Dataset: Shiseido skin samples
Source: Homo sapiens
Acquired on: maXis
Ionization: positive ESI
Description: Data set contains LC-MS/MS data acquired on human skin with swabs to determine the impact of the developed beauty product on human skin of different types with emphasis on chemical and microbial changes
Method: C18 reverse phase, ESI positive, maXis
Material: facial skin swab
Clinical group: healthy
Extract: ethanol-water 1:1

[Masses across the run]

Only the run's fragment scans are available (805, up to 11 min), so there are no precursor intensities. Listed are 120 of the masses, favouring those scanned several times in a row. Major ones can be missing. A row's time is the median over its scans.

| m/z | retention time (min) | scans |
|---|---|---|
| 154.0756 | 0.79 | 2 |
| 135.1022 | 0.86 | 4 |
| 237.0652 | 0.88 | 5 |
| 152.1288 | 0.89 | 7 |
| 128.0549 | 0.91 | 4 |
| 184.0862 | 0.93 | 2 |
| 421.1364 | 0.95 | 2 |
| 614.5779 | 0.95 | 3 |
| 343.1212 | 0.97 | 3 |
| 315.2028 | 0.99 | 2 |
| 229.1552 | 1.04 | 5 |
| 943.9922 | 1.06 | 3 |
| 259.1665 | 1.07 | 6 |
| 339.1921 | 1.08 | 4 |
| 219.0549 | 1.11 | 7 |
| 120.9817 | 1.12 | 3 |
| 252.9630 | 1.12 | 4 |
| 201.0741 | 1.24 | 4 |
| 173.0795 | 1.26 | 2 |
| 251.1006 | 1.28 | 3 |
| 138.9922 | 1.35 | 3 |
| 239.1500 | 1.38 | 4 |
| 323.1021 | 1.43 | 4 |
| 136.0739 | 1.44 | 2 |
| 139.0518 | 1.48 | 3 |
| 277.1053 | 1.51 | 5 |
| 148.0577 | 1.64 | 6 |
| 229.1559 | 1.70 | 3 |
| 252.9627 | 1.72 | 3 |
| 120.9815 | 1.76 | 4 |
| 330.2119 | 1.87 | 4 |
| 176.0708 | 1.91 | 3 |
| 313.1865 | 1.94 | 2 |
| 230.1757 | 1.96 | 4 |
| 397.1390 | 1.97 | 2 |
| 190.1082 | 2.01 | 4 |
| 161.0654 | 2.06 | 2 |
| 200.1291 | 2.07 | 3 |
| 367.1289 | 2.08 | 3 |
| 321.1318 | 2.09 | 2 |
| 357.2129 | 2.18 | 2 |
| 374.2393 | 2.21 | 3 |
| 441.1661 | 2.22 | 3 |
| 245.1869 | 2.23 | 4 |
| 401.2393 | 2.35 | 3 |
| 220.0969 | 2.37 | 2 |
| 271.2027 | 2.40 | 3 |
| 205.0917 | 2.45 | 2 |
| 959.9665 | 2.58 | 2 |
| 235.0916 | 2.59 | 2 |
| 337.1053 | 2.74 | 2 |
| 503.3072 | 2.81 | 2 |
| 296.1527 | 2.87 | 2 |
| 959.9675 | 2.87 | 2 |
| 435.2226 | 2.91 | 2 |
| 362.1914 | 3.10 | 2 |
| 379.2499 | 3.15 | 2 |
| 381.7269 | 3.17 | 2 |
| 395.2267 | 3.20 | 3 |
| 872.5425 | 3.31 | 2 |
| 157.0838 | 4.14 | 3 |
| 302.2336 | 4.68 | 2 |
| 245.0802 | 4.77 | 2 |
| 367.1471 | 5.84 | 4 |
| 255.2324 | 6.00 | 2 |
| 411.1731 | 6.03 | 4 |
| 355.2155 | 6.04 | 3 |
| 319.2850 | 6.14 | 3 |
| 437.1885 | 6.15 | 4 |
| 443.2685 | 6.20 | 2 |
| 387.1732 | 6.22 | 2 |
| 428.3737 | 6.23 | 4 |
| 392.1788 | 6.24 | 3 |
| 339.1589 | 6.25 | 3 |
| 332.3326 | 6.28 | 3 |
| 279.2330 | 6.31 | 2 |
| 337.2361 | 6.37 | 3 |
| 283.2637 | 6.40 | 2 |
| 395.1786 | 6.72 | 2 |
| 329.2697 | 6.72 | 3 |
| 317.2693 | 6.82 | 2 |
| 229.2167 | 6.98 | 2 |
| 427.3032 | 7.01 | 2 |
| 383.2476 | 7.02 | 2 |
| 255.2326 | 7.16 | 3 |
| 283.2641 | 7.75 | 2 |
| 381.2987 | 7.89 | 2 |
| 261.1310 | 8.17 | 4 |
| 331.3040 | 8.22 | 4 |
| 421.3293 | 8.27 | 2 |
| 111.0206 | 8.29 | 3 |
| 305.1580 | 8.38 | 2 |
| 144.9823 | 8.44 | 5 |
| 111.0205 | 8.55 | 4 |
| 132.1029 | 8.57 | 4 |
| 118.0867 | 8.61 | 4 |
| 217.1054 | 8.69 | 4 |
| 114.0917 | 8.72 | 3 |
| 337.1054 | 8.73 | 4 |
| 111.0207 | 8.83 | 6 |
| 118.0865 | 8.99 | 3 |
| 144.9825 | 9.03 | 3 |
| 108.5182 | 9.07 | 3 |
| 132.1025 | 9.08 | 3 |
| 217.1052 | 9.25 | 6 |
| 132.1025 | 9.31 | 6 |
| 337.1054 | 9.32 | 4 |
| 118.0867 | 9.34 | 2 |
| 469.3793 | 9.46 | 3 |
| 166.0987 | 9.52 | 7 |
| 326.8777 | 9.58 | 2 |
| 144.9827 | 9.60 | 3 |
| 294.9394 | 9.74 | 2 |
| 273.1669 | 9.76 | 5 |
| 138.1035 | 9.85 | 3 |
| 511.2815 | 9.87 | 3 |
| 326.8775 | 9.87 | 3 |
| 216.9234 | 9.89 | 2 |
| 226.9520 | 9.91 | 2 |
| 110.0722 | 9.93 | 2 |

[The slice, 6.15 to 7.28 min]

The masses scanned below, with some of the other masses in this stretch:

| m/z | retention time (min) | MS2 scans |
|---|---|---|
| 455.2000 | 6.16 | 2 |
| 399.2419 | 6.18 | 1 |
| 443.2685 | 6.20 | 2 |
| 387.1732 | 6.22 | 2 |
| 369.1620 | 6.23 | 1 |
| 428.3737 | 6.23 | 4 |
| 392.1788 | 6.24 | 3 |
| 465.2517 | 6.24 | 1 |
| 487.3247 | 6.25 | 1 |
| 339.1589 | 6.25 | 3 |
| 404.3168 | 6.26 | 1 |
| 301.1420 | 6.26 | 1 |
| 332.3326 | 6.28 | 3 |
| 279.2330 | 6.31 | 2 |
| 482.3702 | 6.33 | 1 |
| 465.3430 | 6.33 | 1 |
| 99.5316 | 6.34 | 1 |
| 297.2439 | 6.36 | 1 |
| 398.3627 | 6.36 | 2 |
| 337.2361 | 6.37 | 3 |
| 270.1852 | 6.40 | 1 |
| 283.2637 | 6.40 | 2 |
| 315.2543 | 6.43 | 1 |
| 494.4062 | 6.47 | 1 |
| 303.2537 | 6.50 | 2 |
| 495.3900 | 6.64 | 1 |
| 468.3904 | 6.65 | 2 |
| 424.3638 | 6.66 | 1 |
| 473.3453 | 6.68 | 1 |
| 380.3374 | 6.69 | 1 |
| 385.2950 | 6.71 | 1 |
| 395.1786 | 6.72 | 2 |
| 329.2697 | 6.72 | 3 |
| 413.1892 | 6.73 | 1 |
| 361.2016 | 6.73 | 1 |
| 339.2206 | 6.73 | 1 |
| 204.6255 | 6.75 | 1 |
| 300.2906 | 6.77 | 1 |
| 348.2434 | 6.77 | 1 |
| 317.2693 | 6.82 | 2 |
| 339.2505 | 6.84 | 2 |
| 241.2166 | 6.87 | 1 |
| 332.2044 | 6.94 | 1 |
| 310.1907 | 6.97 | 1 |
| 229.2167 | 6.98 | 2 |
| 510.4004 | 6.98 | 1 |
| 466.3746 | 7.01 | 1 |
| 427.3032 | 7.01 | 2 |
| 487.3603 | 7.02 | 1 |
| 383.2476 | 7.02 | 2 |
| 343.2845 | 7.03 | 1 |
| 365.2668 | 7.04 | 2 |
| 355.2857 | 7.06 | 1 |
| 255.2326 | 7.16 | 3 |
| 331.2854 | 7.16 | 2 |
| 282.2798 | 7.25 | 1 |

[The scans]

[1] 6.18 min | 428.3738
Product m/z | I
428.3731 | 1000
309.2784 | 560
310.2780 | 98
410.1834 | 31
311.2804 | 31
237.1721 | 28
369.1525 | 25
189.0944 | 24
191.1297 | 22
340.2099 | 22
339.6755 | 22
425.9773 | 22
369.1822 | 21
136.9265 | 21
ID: Best ion formula, uncertain: C25H50NO4+.
Fragment ions:
- m/z 191.1297 C9H19O4+
- m/z 309.2784 C20H37O2+ loss of C5H13NO2
- m/z 310.2780 C19H36NO2+ loss of C6H14O2
- m/z 428.3731 C25H50NO4+ (precursor)

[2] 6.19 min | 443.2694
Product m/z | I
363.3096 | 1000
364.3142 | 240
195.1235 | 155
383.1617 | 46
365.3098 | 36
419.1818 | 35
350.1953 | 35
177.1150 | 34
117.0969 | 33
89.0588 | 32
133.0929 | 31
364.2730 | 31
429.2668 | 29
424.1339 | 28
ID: [M+H]+ of C20H42O8S; a weak lead is CCCCCCCCCCCCOCCOCCOCCOCCOS(=O)(=O)O or something close to it. This scan alone may not settle the call.
Fragment ions:
- m/z 195.1235 C8H19O5+
- m/z 363.3096 C20H43O5+ loss of SO3

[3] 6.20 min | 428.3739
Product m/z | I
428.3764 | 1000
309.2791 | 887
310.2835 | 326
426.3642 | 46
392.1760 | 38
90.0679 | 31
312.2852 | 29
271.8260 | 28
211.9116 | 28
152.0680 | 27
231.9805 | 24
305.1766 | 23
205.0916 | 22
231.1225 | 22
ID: Composition C25H50NO4+; not identified further. This scan alone may not settle the call.
Fragment ions:
- m/z 309.2791 C20H37O2+ loss of C5H13NO2
- m/z 428.3764 C25H50NO4+ (precursor)

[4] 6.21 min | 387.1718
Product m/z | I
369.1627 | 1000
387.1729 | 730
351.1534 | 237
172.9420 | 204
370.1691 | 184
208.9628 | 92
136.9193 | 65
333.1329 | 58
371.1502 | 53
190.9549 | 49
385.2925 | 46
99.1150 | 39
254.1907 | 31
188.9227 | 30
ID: Losses from the precursor: H2O to 369.1627, 2 H2O to 351.1534. Formula: undetermined. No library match.

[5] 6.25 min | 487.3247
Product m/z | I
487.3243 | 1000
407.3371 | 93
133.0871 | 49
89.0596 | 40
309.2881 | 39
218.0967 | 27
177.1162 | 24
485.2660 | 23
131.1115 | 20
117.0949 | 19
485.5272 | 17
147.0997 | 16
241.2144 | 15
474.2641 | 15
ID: By mass alone: 89.0596 C4H9O2+. Often a marker: 89.0596 (polyethylene glycol unit); isomers are possible. Formula: undetermined. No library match.

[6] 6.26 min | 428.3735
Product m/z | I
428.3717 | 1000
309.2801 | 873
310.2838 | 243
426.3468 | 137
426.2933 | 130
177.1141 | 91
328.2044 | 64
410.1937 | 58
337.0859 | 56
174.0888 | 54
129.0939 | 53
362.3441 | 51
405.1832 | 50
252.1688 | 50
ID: Best ion formula, uncertain: C25H50NO4+.
Fragment ions:
- m/z 309.2801 C20H37O2+ loss of C5H13NO2
- m/z 362.3441 C24H44NO+
- m/z 428.3717 C25H50NO4+ (precursor)

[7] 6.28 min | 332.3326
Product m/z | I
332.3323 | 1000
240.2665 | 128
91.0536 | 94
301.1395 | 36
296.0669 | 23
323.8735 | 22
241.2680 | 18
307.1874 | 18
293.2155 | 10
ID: Benzyl-dimethyl-tetradecylammonium, CCCCCCCCCCCCCC[N+](C)(C)Cc1ccccc1 or a close isomer (C23H42N, [M]+). Class: Benzene and substituted derivatives. This scan alone may not settle the call.
Fragment ions:
- m/z 91.0536 C7H7+
- m/z 240.2665 C16H34N+ loss of C7H8
- m/z 332.3323 C23H42N+ (precursor)
Possible structures (probability):
- Benzyl-dimethyl-tetradecylammonium, CCCCCCCCCCCCCC[N+](C)(C)Cc1ccccc1 as [M]+ 39%
- N-benzylhexadecan-1-amine, CCCCCCCCCCCCCCCCNCc1ccccc1 as [M+H]+ 4%
- Piptamine(antibiotic), CCCCCCCCCCCCCCCN(C)Cc1ccccc1 as [M+H]+ 4%
- something else 53%

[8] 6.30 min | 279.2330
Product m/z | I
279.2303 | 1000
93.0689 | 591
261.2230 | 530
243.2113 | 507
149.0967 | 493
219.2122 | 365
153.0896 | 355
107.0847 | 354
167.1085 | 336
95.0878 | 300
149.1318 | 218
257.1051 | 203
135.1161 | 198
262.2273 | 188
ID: Composition C18H31O2+; not identified further. Class: Fatty Acyls.
Fragment ions:
- m/z 93.0689 C7H9+ loss of C11H22O2
- m/z 107.0847 C8H11+ loss of C10H20O2
- m/z 135.1161 C10H15+ loss of C8H16O2
- m/z 149.0967 C10H13O+ loss of C8H18O
- m/z 149.1318 C11H17+ loss of C7H14O2
- m/z 153.0896 C9H13O2+ loss of C9H18
- m/z 167.1085 C10H15O2+ loss of C8H16
- m/z 219.2122 C16H27+ loss of C2H4O2
- m/z 243.2113 C18H27+ loss of 2 H2O
- m/z 261.2230 C18H29O+ loss of H2O
- m/z 279.2303 C18H31O2+ (precursor)

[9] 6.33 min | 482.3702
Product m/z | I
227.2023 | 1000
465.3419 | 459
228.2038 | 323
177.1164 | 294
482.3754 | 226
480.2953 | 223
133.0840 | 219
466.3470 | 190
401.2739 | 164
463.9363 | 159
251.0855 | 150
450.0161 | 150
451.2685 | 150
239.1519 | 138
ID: Losses from the precursor: NH3 to 465.3419. Formula: undetermined. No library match.

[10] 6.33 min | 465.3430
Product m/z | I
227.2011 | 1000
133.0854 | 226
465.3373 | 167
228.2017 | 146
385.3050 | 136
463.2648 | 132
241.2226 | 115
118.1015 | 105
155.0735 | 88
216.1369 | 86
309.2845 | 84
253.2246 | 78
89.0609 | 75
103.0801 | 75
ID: Best ion formula, uncertain: C24H49O8+.
Fragment ions:
- m/z 89.0609 C4H9O2+
- m/z 133.0854 C6H13O3+
- m/z 227.2011 C14H27O2+
- m/z 465.3373 C24H49O8+ (precursor)
Possible structures for C24H48O8 [M+H]+ (probability):
- CCCCCCCCCCCC(=O)OCCOCCOCCOCCOCCOCCO 38%
- something else 62%

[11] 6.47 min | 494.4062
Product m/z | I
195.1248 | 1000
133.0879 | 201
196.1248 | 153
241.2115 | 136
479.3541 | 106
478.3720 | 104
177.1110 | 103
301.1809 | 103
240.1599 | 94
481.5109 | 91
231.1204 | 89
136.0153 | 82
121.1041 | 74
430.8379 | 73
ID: Best ion formula, uncertain: C26H56NO7+. This ion alone may not settle the call.
Fragment ions:
- m/z 195.1248 C8H19O5+
- m/z 231.1204 C11H19O5+
- m/z 240.1599 C13H22NO3+
- m/z 478.3720 C25H52NO7+ loss of CH4

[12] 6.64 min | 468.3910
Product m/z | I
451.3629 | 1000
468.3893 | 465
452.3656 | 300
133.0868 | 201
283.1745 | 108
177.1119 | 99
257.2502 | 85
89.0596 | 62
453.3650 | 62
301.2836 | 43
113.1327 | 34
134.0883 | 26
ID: [M+NH4]+ of C24H50O7; a weak lead is Hexaethylene glycol monododecyl ether, CCCCCCCCCCCCOCCOCCOCCOCCOCCOCCO or something close to it. Class: Organooxygen compounds.
Fragment ions:
- m/z 257.2502 C16H33O2+
- m/z 283.1745 C12H27O7+ loss of C12H27N
- m/z 451.3629 C24H51O7+ loss of NH3
- m/z 468.3893 C24H54NO7+ (precursor)

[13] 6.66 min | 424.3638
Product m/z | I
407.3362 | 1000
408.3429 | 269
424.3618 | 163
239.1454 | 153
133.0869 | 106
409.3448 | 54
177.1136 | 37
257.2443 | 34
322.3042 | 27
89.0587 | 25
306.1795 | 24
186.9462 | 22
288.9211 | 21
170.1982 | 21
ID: Best ion formula, uncertain: C22H50NO6+. This ion alone may not settle the call.
Fragment ions:
- m/z 407.3362 C22H47O6+ loss of NH3
- m/z 424.3618 C22H50NO6+ (precursor)

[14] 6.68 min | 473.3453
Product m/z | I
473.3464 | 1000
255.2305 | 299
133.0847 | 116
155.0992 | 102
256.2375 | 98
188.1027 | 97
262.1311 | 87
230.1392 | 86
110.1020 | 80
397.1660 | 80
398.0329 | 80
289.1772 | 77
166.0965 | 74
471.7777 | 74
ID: Appears at about the same time as scan 12, and together they fit one molecule, C24H50O7, as [M+NH4]+ there and [M+Na]+ here. So this ion is probably C24H50NaO7+.

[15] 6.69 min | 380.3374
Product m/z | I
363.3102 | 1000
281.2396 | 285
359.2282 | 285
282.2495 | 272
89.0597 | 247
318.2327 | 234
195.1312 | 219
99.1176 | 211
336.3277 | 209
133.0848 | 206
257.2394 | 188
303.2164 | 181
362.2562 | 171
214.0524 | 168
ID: [M+NH4]+ of C20H42O5; a weak lead is 3,6,9,12-Tetraoxatetracosan-1-ol, CCCCCCCCCCCCOCCOCCOCCOCCO or something close to it. Some main peaks are unassigned, so the spectrum may be mixed.

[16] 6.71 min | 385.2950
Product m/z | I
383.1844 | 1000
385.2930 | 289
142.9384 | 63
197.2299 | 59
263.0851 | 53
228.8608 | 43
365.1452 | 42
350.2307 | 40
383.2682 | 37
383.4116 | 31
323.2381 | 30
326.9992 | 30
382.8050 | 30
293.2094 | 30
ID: Elutes with scan 15, and together they fit one molecule, C20H42O5, as [M+NH4]+ there and [M+Na]+ here. So this ion is probably C20H42NaO5+.

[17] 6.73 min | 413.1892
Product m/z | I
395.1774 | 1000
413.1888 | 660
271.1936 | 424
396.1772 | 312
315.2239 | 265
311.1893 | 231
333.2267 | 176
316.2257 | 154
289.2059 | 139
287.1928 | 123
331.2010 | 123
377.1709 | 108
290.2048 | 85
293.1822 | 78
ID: Tentatively Cinalukast, CCC(CC)(CC(=O)Nc1cccc(C=Cc2nc(C3CCC3)cs2)c1)C(=O)O (C23H28N2O3S, [M+H]+). This scan alone may not settle the call.
Fragment ions:
- m/z 331.2010 C19H27N2O3+ loss of C4H2S
- m/z 377.1709 C23H25N2OS+ loss of 2 H2O
- m/z 395.1774 C23H27N2O2S+ loss of H2O
- m/z 413.1888 C23H29N2O3S+ (precursor)
Possible structures for C23H28N2O3S [M+H]+ (probability):
- Cinalukast, CCC(CC)(CC(=O)Nc1cccc(C=Cc2nc(C3CCC3)cs2)c1)C(=O)O 56%
- something else 44%

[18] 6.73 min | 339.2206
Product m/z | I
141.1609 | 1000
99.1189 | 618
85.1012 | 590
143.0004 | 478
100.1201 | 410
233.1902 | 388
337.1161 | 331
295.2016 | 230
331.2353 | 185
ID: Best ion formula, uncertain: C16H35O5S+.

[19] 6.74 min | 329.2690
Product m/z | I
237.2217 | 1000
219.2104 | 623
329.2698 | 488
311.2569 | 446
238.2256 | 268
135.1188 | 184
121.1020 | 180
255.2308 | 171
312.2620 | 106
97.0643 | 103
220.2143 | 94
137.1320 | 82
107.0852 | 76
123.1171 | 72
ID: Composition C19H37O4+; not identified further.
Fragment ions:
- m/z 97.0643 C6H9O+
- m/z 107.0852 C8H11+
- m/z 121.1020 C9H13+
- m/z 123.1171 C9H15+
- m/z 135.1188 C10H15+
- m/z 137.1320 C10H17+ loss of C9H20O4
- m/z 219.2104 C16H27+
- m/z 237.2217 C16H29O+ loss of C3H8O3
- m/z 255.2308 C16H31O2+ loss of C3H6O2
- m/z 311.2569 C19H35O3+ loss of H2O
- m/z 329.2698 C19H37O4+ (precursor)

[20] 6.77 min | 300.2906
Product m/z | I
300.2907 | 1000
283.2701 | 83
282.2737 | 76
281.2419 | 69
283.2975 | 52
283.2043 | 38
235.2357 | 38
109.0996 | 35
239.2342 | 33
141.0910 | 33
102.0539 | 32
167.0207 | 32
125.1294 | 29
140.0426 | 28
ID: Composition C18H38NO2+; not identified further. This scan alone may not settle the call.

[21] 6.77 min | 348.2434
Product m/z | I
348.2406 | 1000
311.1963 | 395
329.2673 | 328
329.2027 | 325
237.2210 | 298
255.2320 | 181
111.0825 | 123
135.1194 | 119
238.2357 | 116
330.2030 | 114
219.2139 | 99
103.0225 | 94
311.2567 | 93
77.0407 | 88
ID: Formula: undetermined. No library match.

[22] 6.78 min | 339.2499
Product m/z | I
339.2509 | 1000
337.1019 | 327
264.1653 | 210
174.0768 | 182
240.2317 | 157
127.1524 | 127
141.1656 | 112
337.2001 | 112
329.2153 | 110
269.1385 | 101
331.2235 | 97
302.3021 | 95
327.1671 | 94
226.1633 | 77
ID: Composition C18H36NaO4+; not identified further. This ion alone may not settle the call.

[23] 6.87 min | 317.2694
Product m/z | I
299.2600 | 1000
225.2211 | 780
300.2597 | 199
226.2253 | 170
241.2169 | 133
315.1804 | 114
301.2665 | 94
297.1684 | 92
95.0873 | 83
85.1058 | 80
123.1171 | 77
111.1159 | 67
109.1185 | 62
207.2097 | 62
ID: Tentatively the lipid MG 15:0 (C18H36O4, [M+H]+). This scan alone may not settle the call.
Fragment ions:
- m/z 95.0873 C7H11+
- m/z 111.1159 C8H15+
- m/z 123.1171 C9H15+
- m/z 207.2097 C15H27+
- m/z 225.2211 C15H29O+ loss of C3H8O3
- m/z 241.2169 C15H29O2+ loss of C3H8O2
- m/z 299.2600 C18H35O3+ loss of H2O

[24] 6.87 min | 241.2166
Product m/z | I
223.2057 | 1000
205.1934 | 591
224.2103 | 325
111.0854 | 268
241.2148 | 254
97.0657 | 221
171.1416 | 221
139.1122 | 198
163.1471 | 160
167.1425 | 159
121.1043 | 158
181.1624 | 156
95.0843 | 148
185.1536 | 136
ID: Likely formula C15H28O2 ([M+H]+, ion C15H29O2+).
Fragment ions:
- m/z 95.0843 C7H11+ loss of C8H18O2
- m/z 97.0657 C6H9O+ loss of C9H20O
- m/z 139.1122 C9H15O+ loss of C6H14O
- m/z 163.1471 C12H19+
- m/z 167.1425 C11H19O+ loss of C4H10O
- m/z 185.1536 C11H21O2+ loss of C4H8
- m/z 205.1934 C15H25+ loss of 2 H2O
- m/z 223.2057 C15H27O+ loss of H2O
- m/z 241.2148 C15H29O2+ (precursor)

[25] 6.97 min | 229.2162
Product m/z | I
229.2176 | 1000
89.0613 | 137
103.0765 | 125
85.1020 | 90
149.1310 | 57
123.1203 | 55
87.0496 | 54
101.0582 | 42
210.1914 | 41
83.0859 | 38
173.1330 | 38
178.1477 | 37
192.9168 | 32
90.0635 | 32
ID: Likely formula C14H28O2 ([M+H]+, ion C14H29O2+). Class: Fatty Acyls.
Fragment ions:
- m/z 83.0859 C6H11+ loss of C8H18O2
- m/z 85.1020 C6H13+ loss of C8H16O2
- m/z 101.0582 C5H9O2+ loss of C9H20
- m/z 103.0765 C5H11O2+ loss of C9H18
- m/z 149.1310 C11H17+
- m/z 229.2176 C14H29O2+ (precursor)
Possible structures for C14H28O2 [M+H]+ (probability):
- Ethyl dodecanoate, CCCCCCCCCCCC(=O)OCC 33%
- Myristic acid, CCCCCCCCCCCCCC(=O)O 16%
- Dodecyl acetate, CCCCCCCCCCCCOC(C)=O 11%
- Decyl butyrate, CCCCCCCCCCOC(=O)CCC 5%
- something else 35%

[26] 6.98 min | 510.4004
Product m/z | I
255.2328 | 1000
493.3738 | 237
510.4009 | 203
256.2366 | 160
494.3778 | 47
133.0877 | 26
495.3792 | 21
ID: [M+NH4]+ of C26H52O8; a weak lead is CCCCCCCCCCCCCC(=O)OCCOCCOCCOCCOCCOCCO or something close to it. Class: Fatty Acyls.
Fragment ions:
- m/z 255.2328 C16H31O2+
- m/z 493.3738 C26H53O8+ loss of NH3
- m/z 510.4009 C26H56NO8+ (precursor)

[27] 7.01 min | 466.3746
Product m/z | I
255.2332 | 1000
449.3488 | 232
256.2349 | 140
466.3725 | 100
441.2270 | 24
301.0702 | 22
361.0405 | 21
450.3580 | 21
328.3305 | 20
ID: [M+NH4]+ of C24H48O7; a weak lead is CCCCCCCCCCCCCC(=O)OCCOCCOCCOCCOCCO or something close to it. Class: Fatty Acyls.
Fragment ions:
- m/z 255.2332 C16H31O2+
- m/z 449.3488 C24H49O7+ loss of NH3
- m/z 466.3725 C24H52NO7+ (precursor)

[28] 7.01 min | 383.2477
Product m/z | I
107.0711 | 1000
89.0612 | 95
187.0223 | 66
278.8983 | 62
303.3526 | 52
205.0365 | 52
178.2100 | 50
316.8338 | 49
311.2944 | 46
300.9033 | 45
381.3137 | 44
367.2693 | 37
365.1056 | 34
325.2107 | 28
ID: Best ion formula, uncertain: C18H39O6S+. This ion alone may not settle the call.
Fragment ions:
- m/z 89.0612 C4H9O2+
- m/z 107.0711 C4H11O3+

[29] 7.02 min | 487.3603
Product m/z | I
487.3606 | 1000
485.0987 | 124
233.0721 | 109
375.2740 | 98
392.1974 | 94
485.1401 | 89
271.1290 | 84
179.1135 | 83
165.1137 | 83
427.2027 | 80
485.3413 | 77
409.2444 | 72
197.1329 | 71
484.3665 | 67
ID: Best ion formula, uncertain: C25H52NaO7+. This ion alone may not settle the call.

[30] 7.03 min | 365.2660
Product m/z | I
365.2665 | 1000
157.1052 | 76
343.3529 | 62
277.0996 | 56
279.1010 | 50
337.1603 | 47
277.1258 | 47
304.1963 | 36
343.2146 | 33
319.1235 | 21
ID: Best ion formula, uncertain: C20H38NaO4+. This ion alone may not settle the call.

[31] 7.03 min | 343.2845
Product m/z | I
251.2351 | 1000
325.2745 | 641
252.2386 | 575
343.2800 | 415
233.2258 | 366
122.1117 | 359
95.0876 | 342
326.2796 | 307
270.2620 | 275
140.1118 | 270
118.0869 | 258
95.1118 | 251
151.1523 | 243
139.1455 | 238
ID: Best ion formula, uncertain: C20H39O4+. Some main peaks are unassigned, so the spectrum may be mixed.

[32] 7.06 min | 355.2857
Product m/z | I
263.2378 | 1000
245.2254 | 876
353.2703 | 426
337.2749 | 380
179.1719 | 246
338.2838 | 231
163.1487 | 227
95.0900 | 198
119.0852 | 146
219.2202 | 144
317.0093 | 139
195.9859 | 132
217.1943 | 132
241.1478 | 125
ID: Likely the lipid MG 18:2 (C21H38O4, [M+H]+).
Fragment ions:
- m/z 119.0852 C9H11+
- m/z 163.1487 C12H19+ loss of C9H20O4
- m/z 245.2254 C18H29+
- m/z 263.2378 C18H31O+ loss of C3H8O3
- m/z 337.2749 C21H37O3+ loss of H2O

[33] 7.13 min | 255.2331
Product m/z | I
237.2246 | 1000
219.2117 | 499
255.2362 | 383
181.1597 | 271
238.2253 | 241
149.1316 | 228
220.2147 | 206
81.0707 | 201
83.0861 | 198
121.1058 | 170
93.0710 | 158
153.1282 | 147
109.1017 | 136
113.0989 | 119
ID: Composition C16H31O2+; not identified further.

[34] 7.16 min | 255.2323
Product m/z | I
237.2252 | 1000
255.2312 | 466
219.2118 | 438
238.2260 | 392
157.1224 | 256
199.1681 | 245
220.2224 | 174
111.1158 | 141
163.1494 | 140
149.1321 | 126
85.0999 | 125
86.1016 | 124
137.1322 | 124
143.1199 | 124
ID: Likely formula C16H30O2 ([M+H]+, ion C16H31O2+).

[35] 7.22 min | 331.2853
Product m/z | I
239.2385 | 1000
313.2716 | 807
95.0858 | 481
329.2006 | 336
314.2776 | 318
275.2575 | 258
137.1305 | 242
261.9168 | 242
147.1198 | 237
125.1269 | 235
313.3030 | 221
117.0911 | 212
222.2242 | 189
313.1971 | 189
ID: Likely formula C19H38O4 ([M+H]+, ion C19H39O4+).

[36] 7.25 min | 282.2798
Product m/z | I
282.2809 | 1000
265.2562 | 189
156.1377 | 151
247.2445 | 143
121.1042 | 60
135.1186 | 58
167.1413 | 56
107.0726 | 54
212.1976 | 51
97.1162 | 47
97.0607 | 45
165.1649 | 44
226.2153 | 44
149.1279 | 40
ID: Composition C18H36NO+; not identified further.

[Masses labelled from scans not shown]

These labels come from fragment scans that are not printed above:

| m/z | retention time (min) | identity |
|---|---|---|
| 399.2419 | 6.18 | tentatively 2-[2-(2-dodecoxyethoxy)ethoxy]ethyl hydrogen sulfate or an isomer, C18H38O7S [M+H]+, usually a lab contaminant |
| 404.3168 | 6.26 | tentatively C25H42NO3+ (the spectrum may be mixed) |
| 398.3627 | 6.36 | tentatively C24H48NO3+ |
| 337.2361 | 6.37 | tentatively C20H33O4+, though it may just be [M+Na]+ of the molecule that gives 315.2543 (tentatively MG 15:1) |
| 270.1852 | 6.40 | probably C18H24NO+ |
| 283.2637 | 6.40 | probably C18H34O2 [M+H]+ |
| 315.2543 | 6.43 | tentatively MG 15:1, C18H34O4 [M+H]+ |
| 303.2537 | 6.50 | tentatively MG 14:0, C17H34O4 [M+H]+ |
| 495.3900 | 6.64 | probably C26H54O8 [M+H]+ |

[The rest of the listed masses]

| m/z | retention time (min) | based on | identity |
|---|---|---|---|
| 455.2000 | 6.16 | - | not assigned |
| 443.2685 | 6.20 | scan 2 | tentatively CCCCCCCCCCCCOCCOCCOCCOCCOS(=O)(=O)O or an isomer, C20H42O8S [M+H]+, usually a lab contaminant |
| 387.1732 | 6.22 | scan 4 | not assigned |
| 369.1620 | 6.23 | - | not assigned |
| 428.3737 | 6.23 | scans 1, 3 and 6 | tentatively C25H50NO4+ |
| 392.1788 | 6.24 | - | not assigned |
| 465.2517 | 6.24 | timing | probably [M+Na]+ of the molecule that gives 443.2685 (tentatively CCCCCCCCCCCCOCCOCCOCCOCCOS(=O)(=O)O or an isomer), usually a lab contaminant |
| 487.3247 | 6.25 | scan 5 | not assigned |
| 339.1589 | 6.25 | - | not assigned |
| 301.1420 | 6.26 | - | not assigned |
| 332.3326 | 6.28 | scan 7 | likely Benzyl-dimethyl-tetradecylammonium or an isomer, C23H42N [M]+, usually a lab contaminant |
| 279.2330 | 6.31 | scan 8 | C18H31O2+ |
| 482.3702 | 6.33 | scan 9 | not assigned |
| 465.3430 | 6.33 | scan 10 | tentatively C24H49O8+ |
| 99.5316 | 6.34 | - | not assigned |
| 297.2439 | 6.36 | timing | probably [M+H-H2O]+ of the molecule that gives 315.2543 (tentatively MG 15:1) |
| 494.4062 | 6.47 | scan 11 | tentatively C26H56NO7+ |
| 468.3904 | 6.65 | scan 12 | tentatively Hexaethylene glycol monododecyl ether or an isomer, C24H50O7 [M+NH4]+, usually a lab contaminant |
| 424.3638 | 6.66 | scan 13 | tentatively C22H50NO6+ |
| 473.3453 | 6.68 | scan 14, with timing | probably [M+Na]+ of the molecule that gives 468.3904 (tentatively Hexaethylene glycol monododecyl ether or an isomer), usually a lab contaminant |
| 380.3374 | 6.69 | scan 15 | tentatively 3,6,9,12-Tetraoxatetracosan-1-ol or an isomer, C20H42O5 [M+NH4]+ (the spectrum may be mixed), usually a lab contaminant |
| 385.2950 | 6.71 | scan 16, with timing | probably [M+Na]+ of the molecule that gives 380.3374 (tentatively 3,6,9,12-Tetraoxatetracosan-1-ol or an isomer), usually a lab contaminant |
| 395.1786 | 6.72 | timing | probably [M+H-H2O]+ of the molecule that gives 413.1892 (tentatively Cinalukast) |
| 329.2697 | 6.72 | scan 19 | C19H37O4+ |
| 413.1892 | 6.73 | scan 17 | tentatively Cinalukast, C23H28N2O3S [M+H]+ |
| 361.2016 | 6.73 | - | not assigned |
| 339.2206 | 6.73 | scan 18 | tentatively C16H35O5S+ |
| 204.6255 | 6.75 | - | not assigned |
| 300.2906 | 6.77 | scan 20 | probably C18H38NO2+ |
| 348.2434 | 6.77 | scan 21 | not assigned |
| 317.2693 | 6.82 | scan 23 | tentatively MG 15:0, C18H36O4 [M+H]+ |
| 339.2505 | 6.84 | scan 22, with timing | probably [M+Na]+ of the molecule that gives 317.2693 (tentatively MG 15:0) |
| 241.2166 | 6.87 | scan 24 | probably C15H28O2 [M+H]+ |
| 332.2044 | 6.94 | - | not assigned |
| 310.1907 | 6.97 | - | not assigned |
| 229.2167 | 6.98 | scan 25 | probably C14H28O2 [M+H]+ |
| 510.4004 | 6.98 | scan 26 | tentatively CCCCCCCCCCCCCC(=O)OCCOCCOCCOCCOCCOCCO or an isomer, C26H52O8 [M+NH4]+, usually a lab contaminant |
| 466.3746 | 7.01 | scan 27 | tentatively CCCCCCCCCCCCCC(=O)OCCOCCOCCOCCOCCO or an isomer, C24H48O7 [M+NH4]+, usually a lab contaminant |
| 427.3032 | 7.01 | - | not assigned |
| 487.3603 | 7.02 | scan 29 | tentatively C25H52NaO7+ |
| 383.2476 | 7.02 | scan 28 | tentatively C18H39O6S+ |
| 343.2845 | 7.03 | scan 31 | tentatively C20H39O4+ (the spectrum may be mixed) |
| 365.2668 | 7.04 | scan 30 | tentatively C20H38NaO4+ |
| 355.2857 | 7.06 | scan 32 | likely MG 18:2, C21H38O4 [M+H]+ |
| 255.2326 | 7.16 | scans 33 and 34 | probably C16H30O2 [M+H]+ |
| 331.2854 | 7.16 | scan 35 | probably C19H38O4 [M+H]+ |
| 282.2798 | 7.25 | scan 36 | probably C18H36NO+ |

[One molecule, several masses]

- At 6.20 min, 2 masses probably come from one molecule, tentatively CCCCCCCCCCCCOCCOCCOCCOCCOS(=O)(=O)O or an isomer (C20H42O8S), usually a lab contaminant: 443.2685 [M+H]+ and 465.2517 [M+Na]+.
- At 6.43 min, 2 masses probably come from one molecule, tentatively MG 15:1 (C18H34O4): 315.2543 [M+H]+ and 297.2439 [M+H-H2O]+.
- At 6.65 min, 2 masses probably come from one molecule, tentatively Hexaethylene glycol monododecyl ether or an isomer (C24H50O7), usually a lab contaminant: 468.3904 [M+NH4]+ and 473.3453 [M+Na]+.
- At 6.69 min, 2 masses probably come from one molecule, tentatively 3,6,9,12-Tetraoxatetracosan-1-ol or an isomer (C20H42O5), usually a lab contaminant: 380.3374 [M+NH4]+ and 385.2950 [M+Na]+.
- At 6.73 min, 2 masses probably come from one molecule, tentatively Cinalukast (C23H28N2O3S): 413.1892 [M+H]+ and 395.1786 [M+H-H2O]+.
- At 6.82 min, 2 masses probably come from one molecule, tentatively MG 15:0 (C18H36O4): 317.2693 [M+H]+ and 339.2505 [M+Na]+.